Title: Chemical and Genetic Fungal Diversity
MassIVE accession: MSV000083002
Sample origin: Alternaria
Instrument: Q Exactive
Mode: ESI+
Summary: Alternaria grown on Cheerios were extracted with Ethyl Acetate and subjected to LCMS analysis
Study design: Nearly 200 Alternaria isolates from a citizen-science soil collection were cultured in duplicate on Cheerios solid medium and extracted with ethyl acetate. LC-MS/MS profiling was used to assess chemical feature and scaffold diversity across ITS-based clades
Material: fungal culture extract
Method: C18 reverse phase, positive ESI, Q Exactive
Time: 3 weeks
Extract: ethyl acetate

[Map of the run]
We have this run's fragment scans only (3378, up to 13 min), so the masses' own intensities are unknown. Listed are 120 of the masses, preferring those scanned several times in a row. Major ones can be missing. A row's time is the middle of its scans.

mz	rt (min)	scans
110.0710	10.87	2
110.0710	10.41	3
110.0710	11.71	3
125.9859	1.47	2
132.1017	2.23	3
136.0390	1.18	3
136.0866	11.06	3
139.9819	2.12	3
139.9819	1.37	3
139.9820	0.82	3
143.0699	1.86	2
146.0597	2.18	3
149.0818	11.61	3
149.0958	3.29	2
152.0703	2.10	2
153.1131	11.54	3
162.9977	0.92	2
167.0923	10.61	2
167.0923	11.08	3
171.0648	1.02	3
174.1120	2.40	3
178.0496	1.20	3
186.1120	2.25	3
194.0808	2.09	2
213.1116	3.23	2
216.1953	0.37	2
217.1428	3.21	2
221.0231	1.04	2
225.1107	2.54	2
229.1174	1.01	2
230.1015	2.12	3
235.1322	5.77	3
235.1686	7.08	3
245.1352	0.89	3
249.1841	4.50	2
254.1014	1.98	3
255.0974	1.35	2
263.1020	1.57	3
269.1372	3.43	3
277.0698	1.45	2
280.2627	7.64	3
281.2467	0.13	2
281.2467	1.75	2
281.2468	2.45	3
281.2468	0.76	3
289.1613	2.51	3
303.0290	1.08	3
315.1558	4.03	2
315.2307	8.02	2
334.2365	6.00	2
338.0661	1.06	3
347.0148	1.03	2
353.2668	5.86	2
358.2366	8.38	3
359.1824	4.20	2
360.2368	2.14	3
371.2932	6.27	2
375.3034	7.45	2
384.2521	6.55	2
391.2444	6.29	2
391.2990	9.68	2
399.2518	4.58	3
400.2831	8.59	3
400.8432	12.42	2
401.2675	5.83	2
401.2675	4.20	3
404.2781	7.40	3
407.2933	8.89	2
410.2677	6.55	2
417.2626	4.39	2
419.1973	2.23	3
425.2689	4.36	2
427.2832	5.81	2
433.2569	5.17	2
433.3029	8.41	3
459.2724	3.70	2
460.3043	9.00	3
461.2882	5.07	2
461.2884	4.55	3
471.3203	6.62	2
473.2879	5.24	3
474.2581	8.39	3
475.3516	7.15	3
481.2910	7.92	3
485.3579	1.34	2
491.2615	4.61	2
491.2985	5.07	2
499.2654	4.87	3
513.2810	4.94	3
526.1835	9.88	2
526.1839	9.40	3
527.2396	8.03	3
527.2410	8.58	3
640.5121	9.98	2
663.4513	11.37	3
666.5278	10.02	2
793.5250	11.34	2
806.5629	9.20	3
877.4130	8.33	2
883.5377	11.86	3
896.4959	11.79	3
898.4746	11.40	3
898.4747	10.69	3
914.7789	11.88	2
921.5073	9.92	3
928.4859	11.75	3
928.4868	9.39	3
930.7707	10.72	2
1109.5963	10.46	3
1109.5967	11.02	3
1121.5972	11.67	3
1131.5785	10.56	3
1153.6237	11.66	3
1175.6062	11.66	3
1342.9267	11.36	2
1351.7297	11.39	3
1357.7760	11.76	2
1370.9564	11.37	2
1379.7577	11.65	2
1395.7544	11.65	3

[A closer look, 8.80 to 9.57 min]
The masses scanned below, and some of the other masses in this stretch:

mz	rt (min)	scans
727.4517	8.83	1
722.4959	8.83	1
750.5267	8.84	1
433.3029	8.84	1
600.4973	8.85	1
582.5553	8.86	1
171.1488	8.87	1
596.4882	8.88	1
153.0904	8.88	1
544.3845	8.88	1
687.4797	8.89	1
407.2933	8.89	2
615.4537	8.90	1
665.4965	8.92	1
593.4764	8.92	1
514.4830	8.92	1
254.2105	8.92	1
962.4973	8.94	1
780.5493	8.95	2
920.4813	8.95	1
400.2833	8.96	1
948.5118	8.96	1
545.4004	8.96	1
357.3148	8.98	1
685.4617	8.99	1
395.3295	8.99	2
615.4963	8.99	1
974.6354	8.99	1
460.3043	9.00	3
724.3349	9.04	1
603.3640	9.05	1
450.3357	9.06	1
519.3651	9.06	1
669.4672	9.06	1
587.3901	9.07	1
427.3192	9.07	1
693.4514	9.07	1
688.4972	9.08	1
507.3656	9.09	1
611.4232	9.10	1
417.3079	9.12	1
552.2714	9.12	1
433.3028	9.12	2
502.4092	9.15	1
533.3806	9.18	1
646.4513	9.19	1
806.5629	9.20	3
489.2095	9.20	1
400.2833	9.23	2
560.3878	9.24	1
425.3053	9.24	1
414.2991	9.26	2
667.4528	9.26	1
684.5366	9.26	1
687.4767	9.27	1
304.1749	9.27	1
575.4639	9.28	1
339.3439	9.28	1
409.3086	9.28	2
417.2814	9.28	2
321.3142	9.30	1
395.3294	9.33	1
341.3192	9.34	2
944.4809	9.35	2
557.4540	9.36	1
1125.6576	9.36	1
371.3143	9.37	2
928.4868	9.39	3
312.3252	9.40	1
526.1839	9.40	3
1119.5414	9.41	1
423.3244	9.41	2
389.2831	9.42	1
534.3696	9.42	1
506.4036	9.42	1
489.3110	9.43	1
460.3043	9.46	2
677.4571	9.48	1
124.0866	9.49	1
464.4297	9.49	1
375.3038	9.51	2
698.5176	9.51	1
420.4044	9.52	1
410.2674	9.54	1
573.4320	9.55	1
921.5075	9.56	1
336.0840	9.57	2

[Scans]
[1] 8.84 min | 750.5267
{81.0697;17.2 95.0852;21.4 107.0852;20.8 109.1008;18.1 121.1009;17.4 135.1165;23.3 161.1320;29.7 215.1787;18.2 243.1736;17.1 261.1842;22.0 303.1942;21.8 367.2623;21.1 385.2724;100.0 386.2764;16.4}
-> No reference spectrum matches. Tentative formulas, best first: C46H72NO7+, score 0.16. Low-mass fragments fit 161.1320 C12H17+, 135.1165 C10H15+, 109.1008 C8H13+, 107.0852 C8H11+, 95.0852 C7H11+, 81.0697 C6H9+.

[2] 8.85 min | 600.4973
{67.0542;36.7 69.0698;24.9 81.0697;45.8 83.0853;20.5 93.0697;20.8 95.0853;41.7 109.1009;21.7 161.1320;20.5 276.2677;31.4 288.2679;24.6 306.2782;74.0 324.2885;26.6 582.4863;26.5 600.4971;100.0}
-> Ion formula C38H66NO4+; adduct and structure open.
Assigned peaks: 600.4971 C38H66NO4+ precursor | 582.4863 C38H64NO3+ (H2O lost) | 324.2885 C20H38NO2+ | 306.2782 C20H36NO+ | 288.2679 C20H34N+ | 276.2677 C19H34N+ | 161.1320 C12H17+ | 109.1009 C8H13+ | 95.0853 C7H11+ | 93.0697 C7H9+ | 83.0853 C6H11+ | 81.0697 C6H9+ | 69.0698 C5H9+ | 67.0542 C5H7+

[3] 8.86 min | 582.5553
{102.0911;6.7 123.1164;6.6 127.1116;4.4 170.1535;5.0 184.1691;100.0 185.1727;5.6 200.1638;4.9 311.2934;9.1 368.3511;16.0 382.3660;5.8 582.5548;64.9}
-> Tentative composition C35H72N3O3+. This scan alone may not settle the call.
Assigned peaks: 582.5548 C35H72N3O3+ precursor | 382.3660 C24H48NO2+ | 368.3511 C23H46NO2+ | 311.2934 C20H39O2+ | 200.1638 C11H22NO2+ | 184.1691 C11H22NO+ | 170.1535 C10H20NO+ | 127.1116 C8H15O+ | 123.1164 C9H15+ | 102.0911 C5H12NO+

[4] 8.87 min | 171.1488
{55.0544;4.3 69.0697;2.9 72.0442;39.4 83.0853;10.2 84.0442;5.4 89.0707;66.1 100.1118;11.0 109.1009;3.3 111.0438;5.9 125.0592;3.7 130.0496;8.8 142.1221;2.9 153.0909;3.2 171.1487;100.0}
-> Tentatively 3-Cyclohexyl-1,1-dimethylurea, CN(C)C(=O)NC1CCCCC1 (C9H18N2O, [M+H]+).
Structure candidates for C9H18N2O [M+H]+, most likely first: 3-Cyclohexyl-1,1-dimethylurea, CN(C)C(=O)NC1CCCCC1 0.63 | something else 0.37
Assigned peaks: 171.1487 C9H19N2O+ precursor | 142.1221 C8H16NO+ (CH3N lost) | 109.1009 C8H13+ (CH6N2O lost) | 100.1118 C6H14N+ (C3H5NO lost) | 89.0707 C3H9N2O+ (C6H10 lost) | 84.0442 C4H6NO+ (C5H13N lost) | 83.0853 C6H11+ (C3H8N2O lost) | 72.0442 C3H6NO+ (C6H13N lost) | 69.0697 C5H9+ (C4H10N2O lost) | 55.0544 C4H7+ (C5H12N2O lost)

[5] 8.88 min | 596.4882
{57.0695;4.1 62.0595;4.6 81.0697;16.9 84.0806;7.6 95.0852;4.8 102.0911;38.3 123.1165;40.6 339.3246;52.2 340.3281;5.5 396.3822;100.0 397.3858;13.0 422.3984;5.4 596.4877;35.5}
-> Likely formula C35H65NO6 ([M+H]+, ion C35H66NO6+). Class: Fatty Acyls.
Structure candidates for C35H65NO6 [M+H]+, most likely first: CCCCCCCCCCCCCCCCCCCC(=O)OCCN1C(C)(C)CC(OC(=O)CCC(=O)O)CC1(C)C (in silico) 0.15 | something else 0.85
Assigned peaks: 596.4877 C35H66NO6+ precursor | 422.3984 C27H52NO2+ (C8H14O4 lost) | 396.3822 C25H50NO2+ | 339.3246 C22H43O2+ | 123.1165 C9H15+ | 102.0911 C5H12NO+ | 95.0852 C7H11+ | 84.0806 C5H10N+ | 81.0697 C6H9+ | 62.0595 C2H8NO+ | 57.0695 C4H9+

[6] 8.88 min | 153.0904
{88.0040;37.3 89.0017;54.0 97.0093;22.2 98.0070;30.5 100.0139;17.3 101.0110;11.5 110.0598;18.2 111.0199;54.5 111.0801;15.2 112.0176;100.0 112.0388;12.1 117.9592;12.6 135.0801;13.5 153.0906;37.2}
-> Ion formula C9H13O2+; adduct and structure open. This scan alone may not settle the call. Some main peaks are unassigned, so the spectrum may be mixed.

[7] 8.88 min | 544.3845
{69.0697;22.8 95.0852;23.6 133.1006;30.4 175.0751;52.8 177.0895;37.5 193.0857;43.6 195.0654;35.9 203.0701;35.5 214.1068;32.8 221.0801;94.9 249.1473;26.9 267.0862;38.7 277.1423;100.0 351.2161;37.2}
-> Tentative composition C29H54NO8+.
Assigned peaks: 277.1423 C16H21O4+ | 267.0862 C13H15O6+ | 249.1473 C15H21O3+ | 221.0801 C12H13O4+ | 214.1068 C10H16NO4+ | 203.0701 C12H11O3+ | 195.0654 C10H11O4+ | 193.0857 C11H13O3+ | 175.0751 C11H11O2+ | 133.1006 C10H13+ | 95.0852 C7H11+ | 69.0697 C5H9+

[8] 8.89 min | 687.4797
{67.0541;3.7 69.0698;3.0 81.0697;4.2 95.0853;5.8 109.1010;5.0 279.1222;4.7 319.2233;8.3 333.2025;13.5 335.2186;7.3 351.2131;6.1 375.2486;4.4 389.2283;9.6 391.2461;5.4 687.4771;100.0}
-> Tentative composition C39H68NaO8+. Another ion of the same compound would help confirm this.
Assigned peaks: 687.4771 C39H68NaO8+ precursor | 391.2461 C23H35O5+ | 389.2283 C21H34NaO5+ | 375.2486 C21H36NaO4+ | 351.2131 C18H32NaO5+ | 335.2186 C18H32NaO4+ | 333.2025 C18H30NaO4+ | 319.2233 C18H32NaO3+ | 279.1222 C15H19O5+ | 109.1010 C8H13+ | 95.0853 C7H11+ | 81.0697 C6H9+ | 69.0698 C5H9+ | 67.0541 C5H7+

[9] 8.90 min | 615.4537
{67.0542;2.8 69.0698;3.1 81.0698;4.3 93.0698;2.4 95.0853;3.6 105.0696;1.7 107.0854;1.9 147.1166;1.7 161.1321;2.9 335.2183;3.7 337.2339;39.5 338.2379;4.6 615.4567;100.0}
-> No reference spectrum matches. No confident formula. Low-mass fragments fit 161.1321 C12H17+, 95.0853 C7H11+, 93.0698 C7H9+, 81.0698 C6H9+, 69.0698 C5H9+, 67.0542 C5H7+.

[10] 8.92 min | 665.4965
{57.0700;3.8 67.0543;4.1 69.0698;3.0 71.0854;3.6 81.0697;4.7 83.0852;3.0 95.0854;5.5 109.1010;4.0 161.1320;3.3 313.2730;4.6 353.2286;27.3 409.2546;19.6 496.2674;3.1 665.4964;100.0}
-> Tentative composition C37H70NaO8+.
Assigned peaks: 665.4964 C37H70NaO8+ precursor | 409.2546 C21H38NaO6+ | 353.2286 C18H34NaO5+ | 313.2730 C19H37O3+ | 161.1320 C12H17+ | 109.1010 C8H13+ | 95.0854 C7H11+ | 83.0852 C6H11+ | 81.0697 C6H9+ | 71.0854 C5H11+ | 69.0698 C5H9+ | 67.0543 C5H7+ | 57.0700 C4H9+

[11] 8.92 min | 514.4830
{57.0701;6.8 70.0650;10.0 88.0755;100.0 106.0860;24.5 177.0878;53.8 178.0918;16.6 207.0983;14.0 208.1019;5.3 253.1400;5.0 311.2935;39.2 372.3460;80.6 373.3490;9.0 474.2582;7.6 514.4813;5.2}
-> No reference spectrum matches. No confident formula. Low-mass fragments fit 106.0860 C4H12NO2+, 88.0755 C4H10NO+, 70.0650 C4H8N+, 57.0701 C4H9+.

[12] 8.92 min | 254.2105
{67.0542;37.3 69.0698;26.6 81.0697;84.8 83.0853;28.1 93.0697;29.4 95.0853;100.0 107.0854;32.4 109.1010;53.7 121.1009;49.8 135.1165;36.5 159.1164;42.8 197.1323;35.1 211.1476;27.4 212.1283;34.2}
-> Ion formula C15H28NO2+; adduct and structure open.
Assigned peaks: 159.1164 C12H15+ | 135.1165 C10H15+ (C5H13NO2 lost) | 109.1010 C8H13+ (C7H15NO2 lost) | 107.0854 C8H11+ (C7H17NO2 lost) | 95.0853 C7H11+ (C8H17NO2 lost) | 93.0697 C7H9+ (C8H19NO2 lost) | 83.0853 C6H11+ (C9H17NO2 lost) | 81.0697 C6H9+ (C9H19NO2 lost) | 69.0698 C5H9+ (C10H19NO2 lost) | 67.0542 C5H7+ (C10H21NO2 lost)

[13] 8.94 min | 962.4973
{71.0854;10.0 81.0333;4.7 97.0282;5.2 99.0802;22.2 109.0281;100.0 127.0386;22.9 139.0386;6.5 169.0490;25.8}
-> Tentative composition C46H76NO20+.
Assigned peaks: 169.0490 C8H9O4+ | 139.0386 C7H7O3+ | 127.0386 C6H7O3+ | 109.0281 C6H5O2+ | 99.0802 C6H11O+ | 97.0282 C5H5O2+ | 81.0333 C5H5O+ | 71.0854 C5H11+

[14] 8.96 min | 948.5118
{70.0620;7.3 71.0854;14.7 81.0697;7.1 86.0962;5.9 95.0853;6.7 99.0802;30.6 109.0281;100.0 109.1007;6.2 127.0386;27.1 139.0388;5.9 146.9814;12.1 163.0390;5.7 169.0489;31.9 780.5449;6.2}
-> Tentative composition C46H78NO19+.
Assigned peaks: 169.0489 C8H9O4+ | 163.0390 C9H7O3+ | 139.0388 C7H7O3+ | 127.0386 C6H7O3+ | 109.1007 C8H13+ | 109.0281 C6H5O2+ | 99.0802 C6H11O+ | 95.0853 C7H11+ | 81.0697 C6H9+ | 71.0854 C5H11+

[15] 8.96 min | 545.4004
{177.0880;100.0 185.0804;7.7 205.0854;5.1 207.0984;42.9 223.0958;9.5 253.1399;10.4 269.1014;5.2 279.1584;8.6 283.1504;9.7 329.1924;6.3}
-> Tentative composition C28H58NaO8+. Another ion of the same compound would help confirm this.
Assigned peaks: 329.1924 C15H30NaO6+ | 185.0804 C9H13O4+

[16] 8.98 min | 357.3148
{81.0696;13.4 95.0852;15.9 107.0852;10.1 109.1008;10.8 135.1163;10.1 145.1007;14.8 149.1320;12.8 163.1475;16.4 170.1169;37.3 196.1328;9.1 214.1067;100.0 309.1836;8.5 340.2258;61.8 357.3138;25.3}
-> Likely formula C25H40O ([M+H]+, ion C25H41O+). Some main peaks are unassigned, so the spectrum may be mixed.

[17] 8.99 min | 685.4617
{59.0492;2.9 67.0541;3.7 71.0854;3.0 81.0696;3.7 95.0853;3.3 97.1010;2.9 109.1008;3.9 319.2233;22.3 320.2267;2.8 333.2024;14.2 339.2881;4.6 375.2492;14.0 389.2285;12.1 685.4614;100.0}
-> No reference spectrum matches. Tentative formulas, best first: C39H66NaO8+, score 0.16. Low-mass fragments fit 109.1008 C8H13+, 97.1010 C7H13+, 95.0853 C7H11+, 81.0696 C6H9+, 71.0854 C5H11+, 67.0541 C5H7+, 59.0492 C3H7O+.

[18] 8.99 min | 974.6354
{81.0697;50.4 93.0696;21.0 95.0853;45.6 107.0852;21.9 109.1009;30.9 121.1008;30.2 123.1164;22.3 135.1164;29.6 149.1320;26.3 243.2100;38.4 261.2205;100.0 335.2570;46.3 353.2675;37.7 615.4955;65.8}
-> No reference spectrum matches. No confident formula. Low-mass fragments fit 149.1320 C11H17+, 135.1164 C10H15+, 123.1164 C9H15+, 109.1009 C8H13+, 107.0852 C8H11+, 95.0853 C7H11+, 93.0696 C7H9+, 81.0697 C6H9+.

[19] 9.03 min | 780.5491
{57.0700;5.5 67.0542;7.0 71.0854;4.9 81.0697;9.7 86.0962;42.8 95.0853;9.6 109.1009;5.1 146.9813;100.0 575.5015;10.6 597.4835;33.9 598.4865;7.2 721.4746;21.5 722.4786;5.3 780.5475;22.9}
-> Likely formula C42H80NO8P ([M+Na]+, ion C42H80NNaO8P+). Class: Glycerophospholipids.
Assigned peaks: 780.5475 C42H80NNaO8P+ precursor | 721.4746 C39H71NaO8P+ (C3H9N lost) | 146.9813 C2H5NaO4P+ | 109.1009 C8H13+ | 95.0853 C7H11+ | 86.0962 C5H12N+ | 81.0697 C6H9+ | 71.0854 C5H11+ | 67.0542 C5H7+ | 57.0700 C4H9+

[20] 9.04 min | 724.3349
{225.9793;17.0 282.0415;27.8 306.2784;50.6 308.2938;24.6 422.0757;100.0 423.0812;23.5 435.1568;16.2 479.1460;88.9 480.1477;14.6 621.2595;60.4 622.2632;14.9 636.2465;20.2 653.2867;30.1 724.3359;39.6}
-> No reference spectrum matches. No confident formula.

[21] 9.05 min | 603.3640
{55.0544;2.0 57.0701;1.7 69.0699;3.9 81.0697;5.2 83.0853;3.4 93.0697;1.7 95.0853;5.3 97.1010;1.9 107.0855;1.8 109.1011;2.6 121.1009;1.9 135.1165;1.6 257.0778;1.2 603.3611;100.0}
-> Likely formula C36H52O6 ([M+Na]+, ion C36H52NaO6+).
Assigned peaks: 603.3611 C36H52NaO6+ precursor | 257.0778 C13H14NaO4+ | 135.1165 C10H15+ | 109.1011 C8H13+ | 107.0855 C8H11+ | 97.1010 C7H13+ | 95.0853 C7H11+ | 93.0697 C7H9+ | 83.0853 C6H11+ | 81.0697 C6H9+ | 69.0699 C5H9+ | 57.0701 C4H9+ | 55.0544 C4H7+

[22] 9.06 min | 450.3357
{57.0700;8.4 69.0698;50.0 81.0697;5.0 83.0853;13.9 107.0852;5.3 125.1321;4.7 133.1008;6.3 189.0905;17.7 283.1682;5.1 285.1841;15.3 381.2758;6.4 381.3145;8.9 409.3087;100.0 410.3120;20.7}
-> Tentative composition C30H44NO2+. Another ion of the same compound would help confirm this.
Assigned peaks: 409.3087 C28H41O2+ (C2H3N lost) | 381.3145 C27H41O+ (C3H3NO lost) | 285.1841 C19H25O2+ (C11H19N lost) | 283.1682 C19H23O2+ (C11H21N lost) | 189.0905 C12H13O2+ | 133.1008 C10H13+ | 125.1321 C9H17+ | 107.0852 C8H11+ | 83.0853 C6H11+ | 81.0697 C6H9+ | 69.0698 C5H9+ | 57.0700 C4H9+

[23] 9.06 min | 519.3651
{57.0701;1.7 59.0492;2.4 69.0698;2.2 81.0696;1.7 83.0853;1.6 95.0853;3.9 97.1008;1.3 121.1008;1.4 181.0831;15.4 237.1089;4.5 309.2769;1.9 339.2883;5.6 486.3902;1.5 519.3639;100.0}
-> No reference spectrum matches. No confident formula. Low-mass fragments fit 97.1008 C7H13+, 95.0853 C7H11+, 83.0853 C6H11+, 81.0696 C6H9+, 69.0698 C5H9+, 59.0492 C3H7O+, 57.0701 C4H9+.

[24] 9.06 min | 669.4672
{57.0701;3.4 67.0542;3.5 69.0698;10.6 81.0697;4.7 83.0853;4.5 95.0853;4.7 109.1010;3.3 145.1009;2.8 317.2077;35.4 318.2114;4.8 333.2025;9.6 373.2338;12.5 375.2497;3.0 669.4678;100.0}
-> Tentative composition C39H66NaO7+.
Assigned peaks: 669.4678 C39H66NaO7+ precursor | 375.2497 C21H36NaO4+ | 373.2338 C21H34NaO4+ | 333.2025 C18H30NaO4+ | 317.2077 C18H30NaO3+ | 145.1009 C11H13+ | 109.1010 C8H13+ | 95.0853 C7H11+ | 83.0853 C6H11+ | 81.0697 C6H9+ | 69.0698 C5H9+ | 67.0542 C5H7+ | 57.0701 C4H9+

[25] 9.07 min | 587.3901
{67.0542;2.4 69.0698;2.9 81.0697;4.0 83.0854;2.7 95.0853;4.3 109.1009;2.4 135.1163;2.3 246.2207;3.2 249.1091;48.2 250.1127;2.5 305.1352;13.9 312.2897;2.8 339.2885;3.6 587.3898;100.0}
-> Likely formula C33H56O7 ([M+Na]+, ion C33H56NaO7+).
Assigned peaks: 587.3898 C33H56NaO7+ precursor | 339.2885 C21H39O3+ | 305.1352 C15H22NaO5+ | 249.1091 C12H18NaO4+ | 135.1163 C10H15+ | 109.1009 C8H13+ | 95.0853 C7H11+ | 83.0854 C6H11+ | 81.0697 C6H9+ | 69.0698 C5H9+ | 67.0542 C5H7+

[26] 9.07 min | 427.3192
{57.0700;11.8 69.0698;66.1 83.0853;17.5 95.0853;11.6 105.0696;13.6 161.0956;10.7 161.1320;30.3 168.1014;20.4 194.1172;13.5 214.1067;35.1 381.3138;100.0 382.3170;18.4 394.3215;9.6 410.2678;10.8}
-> Likely formula C28H42O3 ([M+H]+, ion C28H43O3+). Class: Steroids and steroid derivatives.
Assigned peaks: 381.3138 C27H41O+ (CH2O2 lost) | 161.1320 C12H17+ | 161.0956 C11H13O+ | 105.0696 C8H9+ | 95.0853 C7H11+ | 83.0853 C6H11+ | 69.0698 C5H9+ | 57.0700 C4H9+

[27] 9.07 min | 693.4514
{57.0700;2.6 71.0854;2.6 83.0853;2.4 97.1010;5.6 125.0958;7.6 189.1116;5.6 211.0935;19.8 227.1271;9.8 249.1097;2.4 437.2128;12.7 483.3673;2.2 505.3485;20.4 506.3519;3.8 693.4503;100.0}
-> Tentative composition C37H66NaO10+.
Assigned peaks: 693.4503 C37H66NaO10+ precursor | 505.3485 C28H50NaO6+ (C9H16O4 lost) | 483.3673 C28H51O6+ | 437.2128 C21H34NaO8+ | 249.1097 C12H18NaO4+ | 227.1271 C12H19O4+ | 211.0935 C9H16NaO4+ | 189.1116 C9H17O4+ | 125.0958 C8H13O+ | 97.1010 C7H13+ | 83.0853 C6H11+ | 71.0854 C5H11+ | 57.0700 C4H9+

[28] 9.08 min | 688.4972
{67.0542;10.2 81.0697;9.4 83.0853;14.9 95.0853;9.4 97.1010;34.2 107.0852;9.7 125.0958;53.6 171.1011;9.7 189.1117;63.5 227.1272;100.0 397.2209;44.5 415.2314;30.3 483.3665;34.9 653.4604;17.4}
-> Tentative composition C37H70NO10+.
Assigned peaks: 653.4604 C37H65O9+ (H2O + NH3 lost) | 483.3665 C28H51O6+ | 415.2314 C21H35O8+ | 227.1272 C12H19O4+ | 189.1117 C9H17O4+ | 171.1011 C9H15O3+ | 125.0958 C8H13O+ | 107.0852 C8H11+ | 97.1010 C7H13+ | 95.0853 C7H11+ | 83.0853 C6H11+ | 81.0697 C6H9+ | 67.0542 C5H7+

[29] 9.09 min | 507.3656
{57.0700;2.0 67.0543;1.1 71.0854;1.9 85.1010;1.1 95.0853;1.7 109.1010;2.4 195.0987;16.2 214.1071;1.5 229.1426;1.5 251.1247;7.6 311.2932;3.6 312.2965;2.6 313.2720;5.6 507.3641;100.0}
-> Tentative composition C28H52NaO6+.
Assigned peaks: 507.3641 C28H52NaO6+ precursor | 313.2720 C19H37O3+ (C9H15NaO3 lost) | 311.2932 C20H39O2+ (C8H13NaO4 lost) | 251.1247 C12H20NaO4+ | 229.1426 C12H21O4+ | 195.0987 C9H16NaO3+ | 109.1010 C8H13+ | 95.0853 C7H11+ | 85.1010 C6H13+ | 71.0854 C5H11+ | 67.0543 C5H7+ | 57.0700 C4H9+

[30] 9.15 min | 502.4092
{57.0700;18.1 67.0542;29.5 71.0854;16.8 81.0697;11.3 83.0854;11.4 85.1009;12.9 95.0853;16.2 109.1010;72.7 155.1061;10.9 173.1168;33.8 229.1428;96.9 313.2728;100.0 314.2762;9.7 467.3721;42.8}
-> Tentative composition C28H56NO6+.
Assigned peaks: 467.3721 C28H51O5+ (H2O + NH3 lost) | 313.2728 C19H37O3+ (C9H19NO3 lost) | 229.1428 C12H21O4+ | 173.1168 C9H17O3+ | 155.1061 C9H15O2+ | 109.1010 C8H13+ | 95.0853 C7H11+ | 85.1009 C6H13+ | 83.0854 C6H11+ | 81.0697 C6H9+ | 71.0854 C5H11+ | 67.0542 C5H7+ | 57.0700 C4H9+

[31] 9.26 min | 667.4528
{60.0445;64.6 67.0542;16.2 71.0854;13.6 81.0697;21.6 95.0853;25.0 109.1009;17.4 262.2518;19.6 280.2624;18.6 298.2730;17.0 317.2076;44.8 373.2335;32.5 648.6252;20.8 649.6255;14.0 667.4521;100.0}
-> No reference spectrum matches. No confident formula. Low-mass fragments fit 109.1009 C8H13+, 95.0853 C7H11+, 81.0697 C6H9+, 71.0854 C5H11+, 67.0542 C5H7+, 60.0445 C2H6NO+.

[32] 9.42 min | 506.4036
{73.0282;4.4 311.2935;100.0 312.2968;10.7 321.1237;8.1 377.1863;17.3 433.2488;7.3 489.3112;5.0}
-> Likely formula C27H52O7 ([M+NH4]+, ion C27H56NO7+).
Structure candidates for C27H52O7 [M+NH4]+, most likely first: CCCCCCCCCCCCCCCCCC(=O)OCCOCCOCCOCCC(=O)O 0.37 | CCCCCCCCCCCCCCCCCC(=O)OCCOCCOCCOCC(=O)OC 0.19 | something else 0.44
Assigned peaks: 311.2935 C20H39O2+ (C7H17NO5 lost) | 73.0282 C3H5O2+

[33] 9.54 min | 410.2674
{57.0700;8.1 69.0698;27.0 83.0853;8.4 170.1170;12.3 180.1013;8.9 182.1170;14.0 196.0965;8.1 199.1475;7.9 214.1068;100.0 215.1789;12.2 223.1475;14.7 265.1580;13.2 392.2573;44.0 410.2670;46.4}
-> Tentative composition C26H36NO3+. Another ion of the same compound would help confirm this.
Assigned peaks: 410.2670 C26H36NO3+ precursor | 392.2573 C26H34NO2+ (H2O lost) | 265.1580 C19H21O+ (C7H15NO2 lost) | 223.1475 C17H19+ (C9H17NO3 lost) | 215.1789 C16H23+ (C10H13NO3 lost) | 199.1475 C15H19+ | 196.0965 C10H14NO3+ | 182.1170 C10H16NO2+ | 180.1013 C10H14NO2+ | 170.1170 C9H16NO2+ | 83.0853 C6H11+ | 69.0698 C5H9+ | 57.0700 C4H9+

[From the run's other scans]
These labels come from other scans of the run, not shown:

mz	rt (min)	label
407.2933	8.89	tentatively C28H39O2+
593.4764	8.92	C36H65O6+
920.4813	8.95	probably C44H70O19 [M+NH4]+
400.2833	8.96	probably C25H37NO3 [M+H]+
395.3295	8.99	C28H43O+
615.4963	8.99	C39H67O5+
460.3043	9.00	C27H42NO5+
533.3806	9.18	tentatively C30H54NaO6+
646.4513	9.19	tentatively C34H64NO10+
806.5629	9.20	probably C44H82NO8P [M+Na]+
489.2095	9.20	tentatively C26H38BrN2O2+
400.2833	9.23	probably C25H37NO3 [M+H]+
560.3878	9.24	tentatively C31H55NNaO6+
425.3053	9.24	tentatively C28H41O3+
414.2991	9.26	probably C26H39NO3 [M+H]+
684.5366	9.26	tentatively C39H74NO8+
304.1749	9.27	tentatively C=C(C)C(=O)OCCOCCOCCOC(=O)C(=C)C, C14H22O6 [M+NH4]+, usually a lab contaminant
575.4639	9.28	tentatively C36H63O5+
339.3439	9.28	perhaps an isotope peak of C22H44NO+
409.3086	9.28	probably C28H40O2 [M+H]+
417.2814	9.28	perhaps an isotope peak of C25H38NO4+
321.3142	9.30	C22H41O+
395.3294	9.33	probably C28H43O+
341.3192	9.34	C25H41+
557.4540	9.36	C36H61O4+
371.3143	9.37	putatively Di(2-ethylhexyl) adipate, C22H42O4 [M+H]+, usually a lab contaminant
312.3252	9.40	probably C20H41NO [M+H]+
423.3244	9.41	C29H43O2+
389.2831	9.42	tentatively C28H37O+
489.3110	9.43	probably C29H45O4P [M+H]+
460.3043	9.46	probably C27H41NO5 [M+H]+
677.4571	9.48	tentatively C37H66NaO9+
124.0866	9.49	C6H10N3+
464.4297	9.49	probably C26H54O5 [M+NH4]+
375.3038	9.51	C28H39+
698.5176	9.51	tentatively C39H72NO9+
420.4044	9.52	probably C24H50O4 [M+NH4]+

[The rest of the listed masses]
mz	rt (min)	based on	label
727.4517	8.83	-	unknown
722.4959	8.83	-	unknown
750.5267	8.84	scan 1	unknown
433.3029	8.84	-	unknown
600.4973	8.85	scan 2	C38H66NO4+
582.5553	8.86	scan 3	tentatively C35H72N3O3+
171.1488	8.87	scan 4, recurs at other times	tentatively 3-Cyclohexyl-1,1-dimethylurea, C9H18N2O [M+H]+ (perhaps background, or a peak's tail)
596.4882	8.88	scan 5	probably C35H65NO6 [M+H]+
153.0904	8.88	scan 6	probably C9H13O2+ (the spectrum may be mixed)
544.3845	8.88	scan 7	tentatively C29H54NO8+
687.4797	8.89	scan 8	tentatively C39H68NaO8+
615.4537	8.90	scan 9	unknown
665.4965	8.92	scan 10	tentatively C37H70NaO8+
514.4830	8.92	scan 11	unknown
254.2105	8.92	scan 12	C15H28NO2+
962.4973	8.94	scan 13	tentatively C46H76NO20+
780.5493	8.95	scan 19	probably C42H80NO8P [M+Na]+
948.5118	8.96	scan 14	tentatively C46H78NO19+
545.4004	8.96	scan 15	tentatively C28H58NaO8+
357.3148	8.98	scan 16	probably C25H40O [M+H]+ (the spectrum may be mixed)
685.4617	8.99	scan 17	unknown
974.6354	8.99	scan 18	unknown
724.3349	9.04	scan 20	unknown
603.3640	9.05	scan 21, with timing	probably C36H52O6 [M+Na]+, though it may just be [M+K]+ of the molecule that gives 587.3901 (C33H56O7)
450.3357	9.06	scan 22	tentatively C30H44NO2+
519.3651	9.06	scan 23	unknown
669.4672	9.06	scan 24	tentatively C39H66NaO7+
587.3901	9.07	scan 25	probably C33H56O7 [M+Na]+
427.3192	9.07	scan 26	probably C28H42O3 [M+H]+
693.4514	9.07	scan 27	tentatively C37H66NaO10+
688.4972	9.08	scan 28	tentatively C37H70NO10+
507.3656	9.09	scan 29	tentatively C28H52NaO6+
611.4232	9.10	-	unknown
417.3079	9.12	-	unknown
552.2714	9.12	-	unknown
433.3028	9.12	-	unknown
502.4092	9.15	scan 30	tentatively C28H56NO6+
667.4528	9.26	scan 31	unknown
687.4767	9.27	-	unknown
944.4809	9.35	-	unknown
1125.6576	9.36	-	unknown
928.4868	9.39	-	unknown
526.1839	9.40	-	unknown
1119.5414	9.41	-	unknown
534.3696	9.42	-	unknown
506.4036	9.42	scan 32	probably C27H52O7 [M+NH4]+
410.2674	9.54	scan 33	tentatively C26H36NO3+
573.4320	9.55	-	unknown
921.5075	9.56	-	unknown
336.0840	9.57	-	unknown